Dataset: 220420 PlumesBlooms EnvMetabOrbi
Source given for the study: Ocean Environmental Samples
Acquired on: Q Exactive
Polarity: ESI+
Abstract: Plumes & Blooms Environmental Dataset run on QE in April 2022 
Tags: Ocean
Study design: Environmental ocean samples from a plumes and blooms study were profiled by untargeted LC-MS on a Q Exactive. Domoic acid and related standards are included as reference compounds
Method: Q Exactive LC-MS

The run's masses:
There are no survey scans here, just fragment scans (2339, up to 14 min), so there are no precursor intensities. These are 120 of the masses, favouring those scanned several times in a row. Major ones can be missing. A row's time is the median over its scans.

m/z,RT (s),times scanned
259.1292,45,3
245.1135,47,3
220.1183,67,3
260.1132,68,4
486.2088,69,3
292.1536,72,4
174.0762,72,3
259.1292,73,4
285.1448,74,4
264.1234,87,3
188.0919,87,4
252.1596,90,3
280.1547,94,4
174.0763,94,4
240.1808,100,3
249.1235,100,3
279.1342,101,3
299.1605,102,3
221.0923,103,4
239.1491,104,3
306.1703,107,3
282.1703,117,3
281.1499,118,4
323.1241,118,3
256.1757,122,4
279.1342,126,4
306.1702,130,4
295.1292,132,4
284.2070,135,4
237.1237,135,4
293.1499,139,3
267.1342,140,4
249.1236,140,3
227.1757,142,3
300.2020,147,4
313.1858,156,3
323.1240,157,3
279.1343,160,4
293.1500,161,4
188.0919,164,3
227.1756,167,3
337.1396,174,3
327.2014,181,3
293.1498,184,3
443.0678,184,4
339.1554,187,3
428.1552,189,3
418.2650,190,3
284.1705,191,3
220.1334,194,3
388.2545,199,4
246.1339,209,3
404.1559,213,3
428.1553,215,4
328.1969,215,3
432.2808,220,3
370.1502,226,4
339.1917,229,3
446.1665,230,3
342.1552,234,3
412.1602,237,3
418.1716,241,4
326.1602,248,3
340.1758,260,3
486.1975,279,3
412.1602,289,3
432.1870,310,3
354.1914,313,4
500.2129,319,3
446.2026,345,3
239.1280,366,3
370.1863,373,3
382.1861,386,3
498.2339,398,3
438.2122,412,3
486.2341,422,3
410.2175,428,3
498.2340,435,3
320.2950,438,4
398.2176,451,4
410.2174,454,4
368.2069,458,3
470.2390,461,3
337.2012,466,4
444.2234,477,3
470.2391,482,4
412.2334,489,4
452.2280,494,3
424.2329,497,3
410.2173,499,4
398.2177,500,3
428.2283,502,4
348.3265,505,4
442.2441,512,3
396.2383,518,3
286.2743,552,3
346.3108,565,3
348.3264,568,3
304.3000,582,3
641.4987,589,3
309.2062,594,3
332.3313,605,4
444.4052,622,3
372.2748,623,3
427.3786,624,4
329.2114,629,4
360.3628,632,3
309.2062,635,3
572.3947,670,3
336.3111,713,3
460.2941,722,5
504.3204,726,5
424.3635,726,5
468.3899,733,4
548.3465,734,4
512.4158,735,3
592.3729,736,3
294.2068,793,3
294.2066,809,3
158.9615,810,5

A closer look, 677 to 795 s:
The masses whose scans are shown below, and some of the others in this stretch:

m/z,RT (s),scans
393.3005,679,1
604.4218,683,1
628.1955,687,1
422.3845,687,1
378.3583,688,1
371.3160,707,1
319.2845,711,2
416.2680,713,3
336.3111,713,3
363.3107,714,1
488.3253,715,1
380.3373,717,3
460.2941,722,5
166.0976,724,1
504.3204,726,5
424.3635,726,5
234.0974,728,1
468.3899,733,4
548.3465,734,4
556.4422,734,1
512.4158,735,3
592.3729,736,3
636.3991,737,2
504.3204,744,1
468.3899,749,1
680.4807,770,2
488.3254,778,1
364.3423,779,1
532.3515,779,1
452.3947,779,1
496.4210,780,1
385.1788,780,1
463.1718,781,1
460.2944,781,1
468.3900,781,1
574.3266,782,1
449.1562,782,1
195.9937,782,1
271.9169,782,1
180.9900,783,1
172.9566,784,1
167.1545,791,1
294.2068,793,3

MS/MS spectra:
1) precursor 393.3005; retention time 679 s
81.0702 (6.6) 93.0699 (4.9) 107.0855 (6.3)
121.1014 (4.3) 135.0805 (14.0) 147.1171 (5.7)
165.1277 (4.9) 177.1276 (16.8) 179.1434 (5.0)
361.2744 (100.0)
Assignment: The ion is C24H41O4+. (p = 0.99).
Peak formulas, by exact mass: 81.0702 C6H9+ | 93.0699 C7H9+ | 107.0855 C8H11+ | 121.1014 C9H13+ | 135.0805 C9H11O+ | 147.1171 C11H15+ | 165.1277 C11H17O+ | 177.1276 C12H17O+ | 179.1434 C12H19O+ | 361.2744 C23H37O3+ (loss of CH4O)

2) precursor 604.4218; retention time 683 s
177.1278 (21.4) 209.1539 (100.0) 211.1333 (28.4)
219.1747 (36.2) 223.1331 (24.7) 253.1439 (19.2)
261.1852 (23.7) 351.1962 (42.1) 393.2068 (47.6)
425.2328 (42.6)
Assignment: Ion formula probably C35H58NO7+. (p = 0.72).
Peak formulas, by exact mass: 177.1278 C12H17O+ | 209.1539 C13H21O2+ | 211.1333 C12H19O3+ | 219.1747 C15H23O+ | 223.1331 C13H19O3+ | 253.1439 C14H21O4+ | 261.1852 C17H25O2+

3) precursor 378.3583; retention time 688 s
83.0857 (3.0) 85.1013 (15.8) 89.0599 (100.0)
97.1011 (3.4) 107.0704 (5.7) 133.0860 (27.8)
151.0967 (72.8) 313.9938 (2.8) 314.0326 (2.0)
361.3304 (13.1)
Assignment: Likely formula C21H44O4 ([M+NH4]+, ion C21H48NO4+). (p = 0.99). Class: Organooxygen compounds.
Peak formulas, by exact mass: 85.1013 C6H13+ | 107.0704 C4H11O3+ | 151.0967 C6H15O4+
Possible structures for C21H44O4 [M+NH4]+ (probability): 0.51 2-[2-(2-pentadecoxyethoxy)ethoxy]ethanol, CCCCCCCCCCCCCCCOCCOCCOCCO | 0.49 none of these

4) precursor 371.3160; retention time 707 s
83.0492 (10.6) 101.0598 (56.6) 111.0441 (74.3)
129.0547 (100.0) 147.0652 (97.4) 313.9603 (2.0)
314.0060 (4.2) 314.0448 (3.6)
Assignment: [M+H]+ of C22H42O4. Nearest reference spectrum Di(2-ethylhexyl) adipate, CCCCC(CC)COC(=O)CCCCC(=O)OCC(CC)CCCC; the fit is partial, so an isomer is as likely. (Lipids and lipid-like molecules / Fatty Acyls).
Peak formulas, by exact mass: 83.0492 C5H7O+ | 101.0598 C5H9O2+ | 111.0441 C6H7O2+ | 129.0547 C6H9O3+ | 147.0652 C6H11O4+

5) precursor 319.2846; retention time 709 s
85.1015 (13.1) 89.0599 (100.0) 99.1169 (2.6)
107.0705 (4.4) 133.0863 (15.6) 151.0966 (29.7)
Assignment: [M+H]+, C18H38O4, CCCCCCCCCCCCOCCOCCOCCO, Triethylene Glycol Monododecyl Ether [level 2] Chain isomers are possible.
Peak formulas, by exact mass: 85.1015 C6H13+ | 99.1169 C7H15+ | 107.0705 C4H11O3+ | 151.0966 C6H15O4+ (loss of C12H24)

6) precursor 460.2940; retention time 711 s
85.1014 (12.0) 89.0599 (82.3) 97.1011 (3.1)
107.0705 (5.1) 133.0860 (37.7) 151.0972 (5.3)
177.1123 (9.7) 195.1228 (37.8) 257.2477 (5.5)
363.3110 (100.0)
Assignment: Likely formula C20H42O8S ([M+NH4]+, ion C20H46NO8S+). (p = 0.99). Class: Organic sulfuric acids and derivatives.
Peak formulas, by exact mass: 85.1014 C6H13+ | 89.0599 C4H9O2+ | 107.0705 C4H11O3+ | 133.0860 C6H13O3+ | 151.0972 C6H15O4+ | 177.1123 C8H17O4+ | 195.1228 C8H19O5+ | 257.2477 C16H33O2+ | 363.3110 C20H43O5+ (loss of H3NO3S)

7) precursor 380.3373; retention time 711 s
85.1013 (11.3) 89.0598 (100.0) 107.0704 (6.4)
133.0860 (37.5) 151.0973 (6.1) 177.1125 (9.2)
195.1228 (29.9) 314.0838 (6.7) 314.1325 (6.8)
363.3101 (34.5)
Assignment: [M+NH4]+ of C20H42O5; a weak lead is 3,6,9,12-Tetraoxatetracosan-1-ol, CCCCCCCCCCCCOCCOCCOCCOCCO or something close to it. (p = 0.61). Class: Organooxygen compounds.
Peak formulas, by exact mass: 85.1013 C6H13+ | 107.0704 C4H11O3+ | 151.0973 C6H15O4+ | 195.1228 C8H19O5+ (loss of C12H27N) | 363.3101 C20H43O5+ (loss of NH3)

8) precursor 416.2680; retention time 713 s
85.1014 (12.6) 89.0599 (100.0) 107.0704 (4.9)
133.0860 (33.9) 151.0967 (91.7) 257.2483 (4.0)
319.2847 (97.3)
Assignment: Likely 2-[2-(2-dodecoxyethoxy)ethoxy]ethyl hydrogen sulfate, CCCCCCCCCCCCOCCOCCOCCOS(=O)(=O)O or a close isomer (C18H38O7S, [M+NH4]+). (p = 0.70). Class: Organic sulfuric acids and derivatives.
Peak formulas, by exact mass: 85.1014 C6H13+ | 89.0599 C4H9O2+ | 107.0704 C4H11O3+ | 133.0860 C6H13O3+ | 151.0967 C6H15O4+ | 319.2847 C18H39O4+ (loss of H3NO3S)

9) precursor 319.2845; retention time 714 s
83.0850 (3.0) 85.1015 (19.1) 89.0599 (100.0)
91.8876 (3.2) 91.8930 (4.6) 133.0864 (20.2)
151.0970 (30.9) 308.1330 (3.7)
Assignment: The ion is C18H39O4+. (p = 1.00). Class: Organooxygen compounds.
Peak formulas, by exact mass: 85.1015 C6H13+ | 151.0970 C6H15O4+ (loss of C12H24)

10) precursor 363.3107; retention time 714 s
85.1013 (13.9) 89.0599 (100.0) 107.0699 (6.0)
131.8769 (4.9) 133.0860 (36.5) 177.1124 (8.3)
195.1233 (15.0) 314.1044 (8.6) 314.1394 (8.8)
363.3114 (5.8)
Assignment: Elutes with scan 7, and the two masses fit one molecule, C20H42O5, as [M+NH4]+ there and [M+H]+ here. So this ion is probably C20H43O5+.
Peak formulas, by exact mass: 85.1013 C6H13+ | 107.0699 C4H11O3+ | 195.1233 C8H19O5+ (loss of C12H24) | 363.3114 C20H43O5+ (precursor)

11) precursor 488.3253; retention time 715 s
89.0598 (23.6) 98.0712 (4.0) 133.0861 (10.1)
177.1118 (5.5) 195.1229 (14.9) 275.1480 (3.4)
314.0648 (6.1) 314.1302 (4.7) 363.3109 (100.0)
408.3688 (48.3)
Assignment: Mass differences fit SO3 to 408.3688. Small ions: 133.0861 C6H13O3+, 89.0598 C4H9O2+. Often a marker: 89.0598 (polyethylene glycol unit); isomers are possible.

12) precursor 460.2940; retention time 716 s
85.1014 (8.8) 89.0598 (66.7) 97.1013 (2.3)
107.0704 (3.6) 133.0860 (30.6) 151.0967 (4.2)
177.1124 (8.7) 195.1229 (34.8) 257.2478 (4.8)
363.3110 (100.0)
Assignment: Likely formula C20H42O8S ([M+NH4]+, ion C20H46NO8S+). (p = 0.99). Class: Organic sulfuric acids and derivatives.
Peak formulas, by exact mass: 85.1014 C6H13+ | 89.0598 C4H9O2+ | 133.0860 C6H13O3+ | 151.0967 C6H15O4+ | 177.1124 C8H17O4+ | 195.1229 C8H19O5+ | 257.2478 C16H33O2+ | 363.3110 C20H43O5+ (loss of H3NO3S)

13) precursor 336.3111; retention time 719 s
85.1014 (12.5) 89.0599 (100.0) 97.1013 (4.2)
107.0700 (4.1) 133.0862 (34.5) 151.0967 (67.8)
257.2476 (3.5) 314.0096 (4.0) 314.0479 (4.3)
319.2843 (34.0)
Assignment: Comes out with scan 5, and the two masses fit one molecule, C18H38O4, as [M+H]+ there and [M+NH4]+ here. Likely Triethylene Glycol Monododecyl Ether, CCCCCCCCCCCCOCCOCCOCCO or a close isomer (C18H38O4, [M+NH4]+). (p = 0.72). Class: Organooxygen compounds.
Peak formulas, by exact mass: 85.1014 C6H13+ | 97.1013 C7H13+ | 107.0700 C4H11O3+ | 151.0967 C6H15O4+ (loss of C12H27N) | 319.2843 C18H39O4+ (loss of NH3)

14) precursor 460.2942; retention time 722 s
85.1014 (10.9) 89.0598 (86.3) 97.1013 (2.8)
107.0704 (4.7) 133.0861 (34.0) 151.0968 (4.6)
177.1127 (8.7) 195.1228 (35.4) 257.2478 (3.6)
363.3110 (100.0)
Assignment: Likely formula C20H42O8S ([M+NH4]+, ion C20H46NO8S+). (p = 0.99). Class: Organic sulfuric acids and derivatives.
Peak formulas, by exact mass: 85.1014 C6H13+ | 89.0598 C4H9O2+ | 107.0704 C4H11O3+ | 133.0861 C6H13O3+ | 151.0968 C6H15O4+ | 177.1127 C8H17O4+ | 195.1228 C8H19O5+ | 363.3110 C20H43O5+ (loss of H3NO3S)

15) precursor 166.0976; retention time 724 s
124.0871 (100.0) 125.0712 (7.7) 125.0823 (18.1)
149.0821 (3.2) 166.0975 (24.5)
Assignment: Likely formula C8H11N3O ([M+H]+, ion C8H12N3O+). (p = 1.00). Class: Organonitrogen compounds.
Peak formulas, by exact mass: 124.0871 C6H10N3+ (loss of C2H2O) | 125.0712 C6H9N2O+ (loss of C2H3N) | 166.0975 C8H12N3O+ (precursor)
Possible structures for C8H11N3O [M+H]+ (probability): 0.08 N-(2,5-dimethylpyrimidin-4-yl)acetamide, CC(=O)Nc1nc(C)ncc1C (in silico) | 0.06 N-(2,6-dimethylpyrimidin-4-yl)acetamide, CC(=O)Nc1cc(C)nc(C)n1 (in silico) | 0.06 N-(4,6-dimethylpyrimidin-2-yl)acetamide, CC(=O)Nc1nc(C)cc(C)n1 | 0.80 none of these

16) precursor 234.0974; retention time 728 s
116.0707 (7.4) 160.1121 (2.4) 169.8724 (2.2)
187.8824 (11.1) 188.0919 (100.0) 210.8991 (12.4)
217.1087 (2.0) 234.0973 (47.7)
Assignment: Likely formula C9H15NO6 ([M+H]+, ion C9H16NO6+). (p = 0.96). Class: Carboxylic acids and derivatives.
Peak formulas, by exact mass: 116.0707 C5H10NO2+ (loss of C4H6O4) | 188.0919 C8H14NO4+ (loss of CH2O2) | 234.0973 C9H16NO6+ (precursor)
Possible structures for C9H15NO6 [M+H]+ (probability): 0.21 2-[bis(1-carboxyethyl)amino]propanoic acid, CC(C(=O)O)N(C(C)C(=O)O)C(C)C(=O)O | 0.08 2-[[(1S)-1-carboxyethyl]amino]hexanedioic acid, CC(NC(CCCC(=O)O)C(=O)O)C(=O)O | 0.71 none of these

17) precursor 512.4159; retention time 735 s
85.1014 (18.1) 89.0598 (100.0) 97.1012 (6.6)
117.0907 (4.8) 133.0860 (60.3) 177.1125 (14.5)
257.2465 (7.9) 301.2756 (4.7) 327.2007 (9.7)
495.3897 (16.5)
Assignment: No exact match. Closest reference: Polidocanol, CCCCCCCCCCCCOCCOCCOCCOCCOCCOCCOCCOCCOCCO ([M+NH4]+ 600.4681), shifted by -88.0524 (-C4H8O2). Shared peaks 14, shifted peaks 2. Ion C26H58NO8+, neutral C26H54O8. The link is tentative.
Peak formulas, by exact mass: 85.1014 C6H13+ | 89.0598 C4H9O2+ | 97.1012 C7H13+ | 117.0907 C6H13O2+ | 133.0860 C6H13O3+ | 177.1125 C8H17O4+ | 327.2007 C14H31O8+ (loss of C12H27N) | 495.3897 C26H55O8+ (loss of NH3)

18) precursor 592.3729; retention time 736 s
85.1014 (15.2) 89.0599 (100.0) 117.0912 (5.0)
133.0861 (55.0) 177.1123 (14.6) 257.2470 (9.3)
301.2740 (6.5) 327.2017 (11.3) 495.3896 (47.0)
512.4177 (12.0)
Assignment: Likely formula C26H54O11S ([M+NH4]+, ion C26H58NO11S+). (p = 0.96). Class: Organic sulfuric acids and derivatives.
Peak formulas, by exact mass: 85.1014 C6H13+ | 89.0599 C4H9O2+ | 117.0912 C6H13O2+ | 133.0861 C6H13O3+ | 177.1123 C8H17O4+ | 257.2470 C16H33O2+ | 301.2740 C18H37O3+ | 327.2017 C14H31O8+ | 495.3896 C26H55O8+ (loss of H3NO3S)
Possible structures for C26H54O11S [M+NH4]+ (probability): 0.52 CCCCCCCCCCCCOCCOCCOCCOCCOCCOCCOCCOS(=O)(=O)O | 0.48 none of these

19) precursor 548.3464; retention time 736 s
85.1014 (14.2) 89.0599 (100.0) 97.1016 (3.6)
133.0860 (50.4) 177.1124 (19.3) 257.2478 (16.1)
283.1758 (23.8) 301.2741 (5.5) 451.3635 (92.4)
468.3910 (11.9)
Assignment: Likely formula C24H50O10S ([M+NH4]+, ion C24H54NO10S+). (p = 0.99). Class: Organic sulfuric acids and derivatives.
Peak formulas, by exact mass: 85.1014 C6H13+ | 89.0599 C4H9O2+ | 133.0860 C6H13O3+ | 177.1124 C8H17O4+ | 257.2478 C16H33O2+ | 283.1758 C12H27O7+ | 301.2741 C18H37O3+ | 451.3635 C24H51O7+ (loss of H3NO3S)
Possible structures for C24H50O10S [M+NH4]+ (probability): 0.54 CCCCCCCCCCCCOCCOCCOCCOCCOCCOCCOS(=O)(=O)O | 0.46 none of these

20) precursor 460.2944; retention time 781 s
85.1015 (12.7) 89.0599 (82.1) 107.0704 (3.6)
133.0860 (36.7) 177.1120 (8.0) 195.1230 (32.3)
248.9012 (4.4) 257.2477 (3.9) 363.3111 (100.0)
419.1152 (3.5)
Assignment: Likely formula C20H42O8S ([M+NH4]+, ion C20H46NO8S+). (p = 0.99). Class: Organic sulfuric acids and derivatives.
Peak formulas, by exact mass: 85.1015 C6H13+ | 89.0599 C4H9O2+ | 133.0860 C6H13O3+ | 177.1120 C8H17O4+ | 195.1230 C8H19O5+ | 363.3111 C20H43O5+ (loss of H3NO3S)

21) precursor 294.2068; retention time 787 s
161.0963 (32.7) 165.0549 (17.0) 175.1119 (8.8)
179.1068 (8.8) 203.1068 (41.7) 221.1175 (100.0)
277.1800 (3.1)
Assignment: The ion is C17H28NO3+. (p = 1.00). Class: Benzene and substituted derivatives.
Peak formulas, by exact mass: 161.0963 C11H13O+ (loss of C6H15NO2) | 165.0549 C9H9O3+ (loss of C8H19N) | 175.1119 C12H15O+ (loss of C5H13NO2) | 179.1068 C11H15O2+ (loss of C6H13NO) | 221.1175 C13H17O3+ (loss of C4H11N)

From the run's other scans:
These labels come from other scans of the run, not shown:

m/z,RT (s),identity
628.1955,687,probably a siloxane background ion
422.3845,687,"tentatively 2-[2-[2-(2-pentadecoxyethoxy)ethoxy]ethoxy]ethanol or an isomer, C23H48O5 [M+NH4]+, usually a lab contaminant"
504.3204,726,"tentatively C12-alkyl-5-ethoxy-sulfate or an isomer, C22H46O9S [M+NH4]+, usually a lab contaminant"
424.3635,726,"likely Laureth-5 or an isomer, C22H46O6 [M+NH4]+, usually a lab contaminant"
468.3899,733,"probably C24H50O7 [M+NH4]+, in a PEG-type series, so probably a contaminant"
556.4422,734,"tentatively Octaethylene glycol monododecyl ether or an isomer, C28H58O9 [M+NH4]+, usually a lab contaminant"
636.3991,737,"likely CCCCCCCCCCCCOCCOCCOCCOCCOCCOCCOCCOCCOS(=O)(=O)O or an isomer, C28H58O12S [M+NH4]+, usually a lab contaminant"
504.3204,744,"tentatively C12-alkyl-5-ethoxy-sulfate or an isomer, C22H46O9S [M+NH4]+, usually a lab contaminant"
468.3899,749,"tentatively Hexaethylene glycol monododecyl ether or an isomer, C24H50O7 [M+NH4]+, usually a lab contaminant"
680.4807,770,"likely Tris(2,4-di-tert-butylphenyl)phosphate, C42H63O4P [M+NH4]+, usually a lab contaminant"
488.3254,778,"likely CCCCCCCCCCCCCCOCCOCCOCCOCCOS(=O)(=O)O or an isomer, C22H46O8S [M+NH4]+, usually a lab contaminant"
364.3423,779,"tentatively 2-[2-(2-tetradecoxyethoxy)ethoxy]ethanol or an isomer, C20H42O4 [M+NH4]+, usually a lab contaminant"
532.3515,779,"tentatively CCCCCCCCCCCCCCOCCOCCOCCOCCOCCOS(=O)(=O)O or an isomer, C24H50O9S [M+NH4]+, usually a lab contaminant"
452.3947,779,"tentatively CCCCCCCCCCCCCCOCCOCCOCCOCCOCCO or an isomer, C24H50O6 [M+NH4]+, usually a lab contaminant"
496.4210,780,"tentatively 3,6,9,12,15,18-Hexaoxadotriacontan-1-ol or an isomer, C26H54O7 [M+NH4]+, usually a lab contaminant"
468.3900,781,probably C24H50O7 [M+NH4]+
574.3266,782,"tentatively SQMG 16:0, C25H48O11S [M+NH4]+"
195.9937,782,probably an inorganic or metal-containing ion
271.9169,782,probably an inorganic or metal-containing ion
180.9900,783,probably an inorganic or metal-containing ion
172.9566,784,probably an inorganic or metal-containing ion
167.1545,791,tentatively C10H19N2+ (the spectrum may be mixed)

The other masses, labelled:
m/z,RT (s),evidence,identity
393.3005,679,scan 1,C24H41O4+
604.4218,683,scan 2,tentatively C35H58NO7+
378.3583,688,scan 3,probably C21H44O4 [M+NH4]+
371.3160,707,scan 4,"tentatively Di(2-ethylhexyl) adipate or an isomer, C22H42O4 [M+H]+, usually a lab contaminant"
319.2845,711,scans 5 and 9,"putatively Triethylene Glycol Monododecyl Ether or an isomer, C18H38O4 [M+H]+, usually a lab contaminant"
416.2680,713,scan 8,"likely 2-[2-(2-dodecoxyethoxy)ethoxy]ethyl hydrogen sulfate or an isomer, C18H38O7S [M+NH4]+, usually a lab contaminant"
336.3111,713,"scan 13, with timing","probably [M+NH4]+ of the molecule that gives 319.2845 (putatively Triethylene Glycol Monododecyl Ether or an isomer), usually a lab contaminant"
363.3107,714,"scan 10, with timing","probably [M+H]+ of the molecule that gives 380.3373 (tentatively 3,6,9,12-Tetraoxatetracosan-1-ol or an isomer), usually a lab contaminant"
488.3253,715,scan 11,not assigned
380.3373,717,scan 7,"tentatively 3,6,9,12-Tetraoxatetracosan-1-ol or an isomer, C20H42O5 [M+NH4]+, usually a lab contaminant"
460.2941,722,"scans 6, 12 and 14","probably C20H42O8S [M+NH4]+, in a PEG-type series, so probably a contaminant"
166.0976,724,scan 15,probably C8H11N3O [M+H]+
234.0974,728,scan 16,probably C9H15NO6 [M+H]+
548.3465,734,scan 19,"probably C24H50O10S [M+NH4]+, in a PEG-type series, so probably a contaminant"
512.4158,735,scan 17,"probably C26H54O8 [M+NH4]+, in a PEG-type series, so probably a contaminant"
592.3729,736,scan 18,"probably C26H54O11S [M+NH4]+, in a PEG-type series, so probably a contaminant"
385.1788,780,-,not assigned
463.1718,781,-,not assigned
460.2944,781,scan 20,probably C20H42O8S [M+NH4]+
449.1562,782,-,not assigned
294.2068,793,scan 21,C17H28NO3+

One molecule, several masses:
- At 711 s, 2 masses probably come from one molecule, putatively Triethylene Glycol Monododecyl Ether or an isomer (C18H38O4), usually a lab contaminant: 319.2845 [M+H]+ and 336.3111 [M+NH4]+.
- At 717 s, 2 masses probably come from one molecule, tentatively 3,6,9,12-Tetraoxatetracosan-1-ol or an isomer (C20H42O5), usually a lab contaminant: 380.3373 [M+NH4]+ and 363.3107 [M+H]+.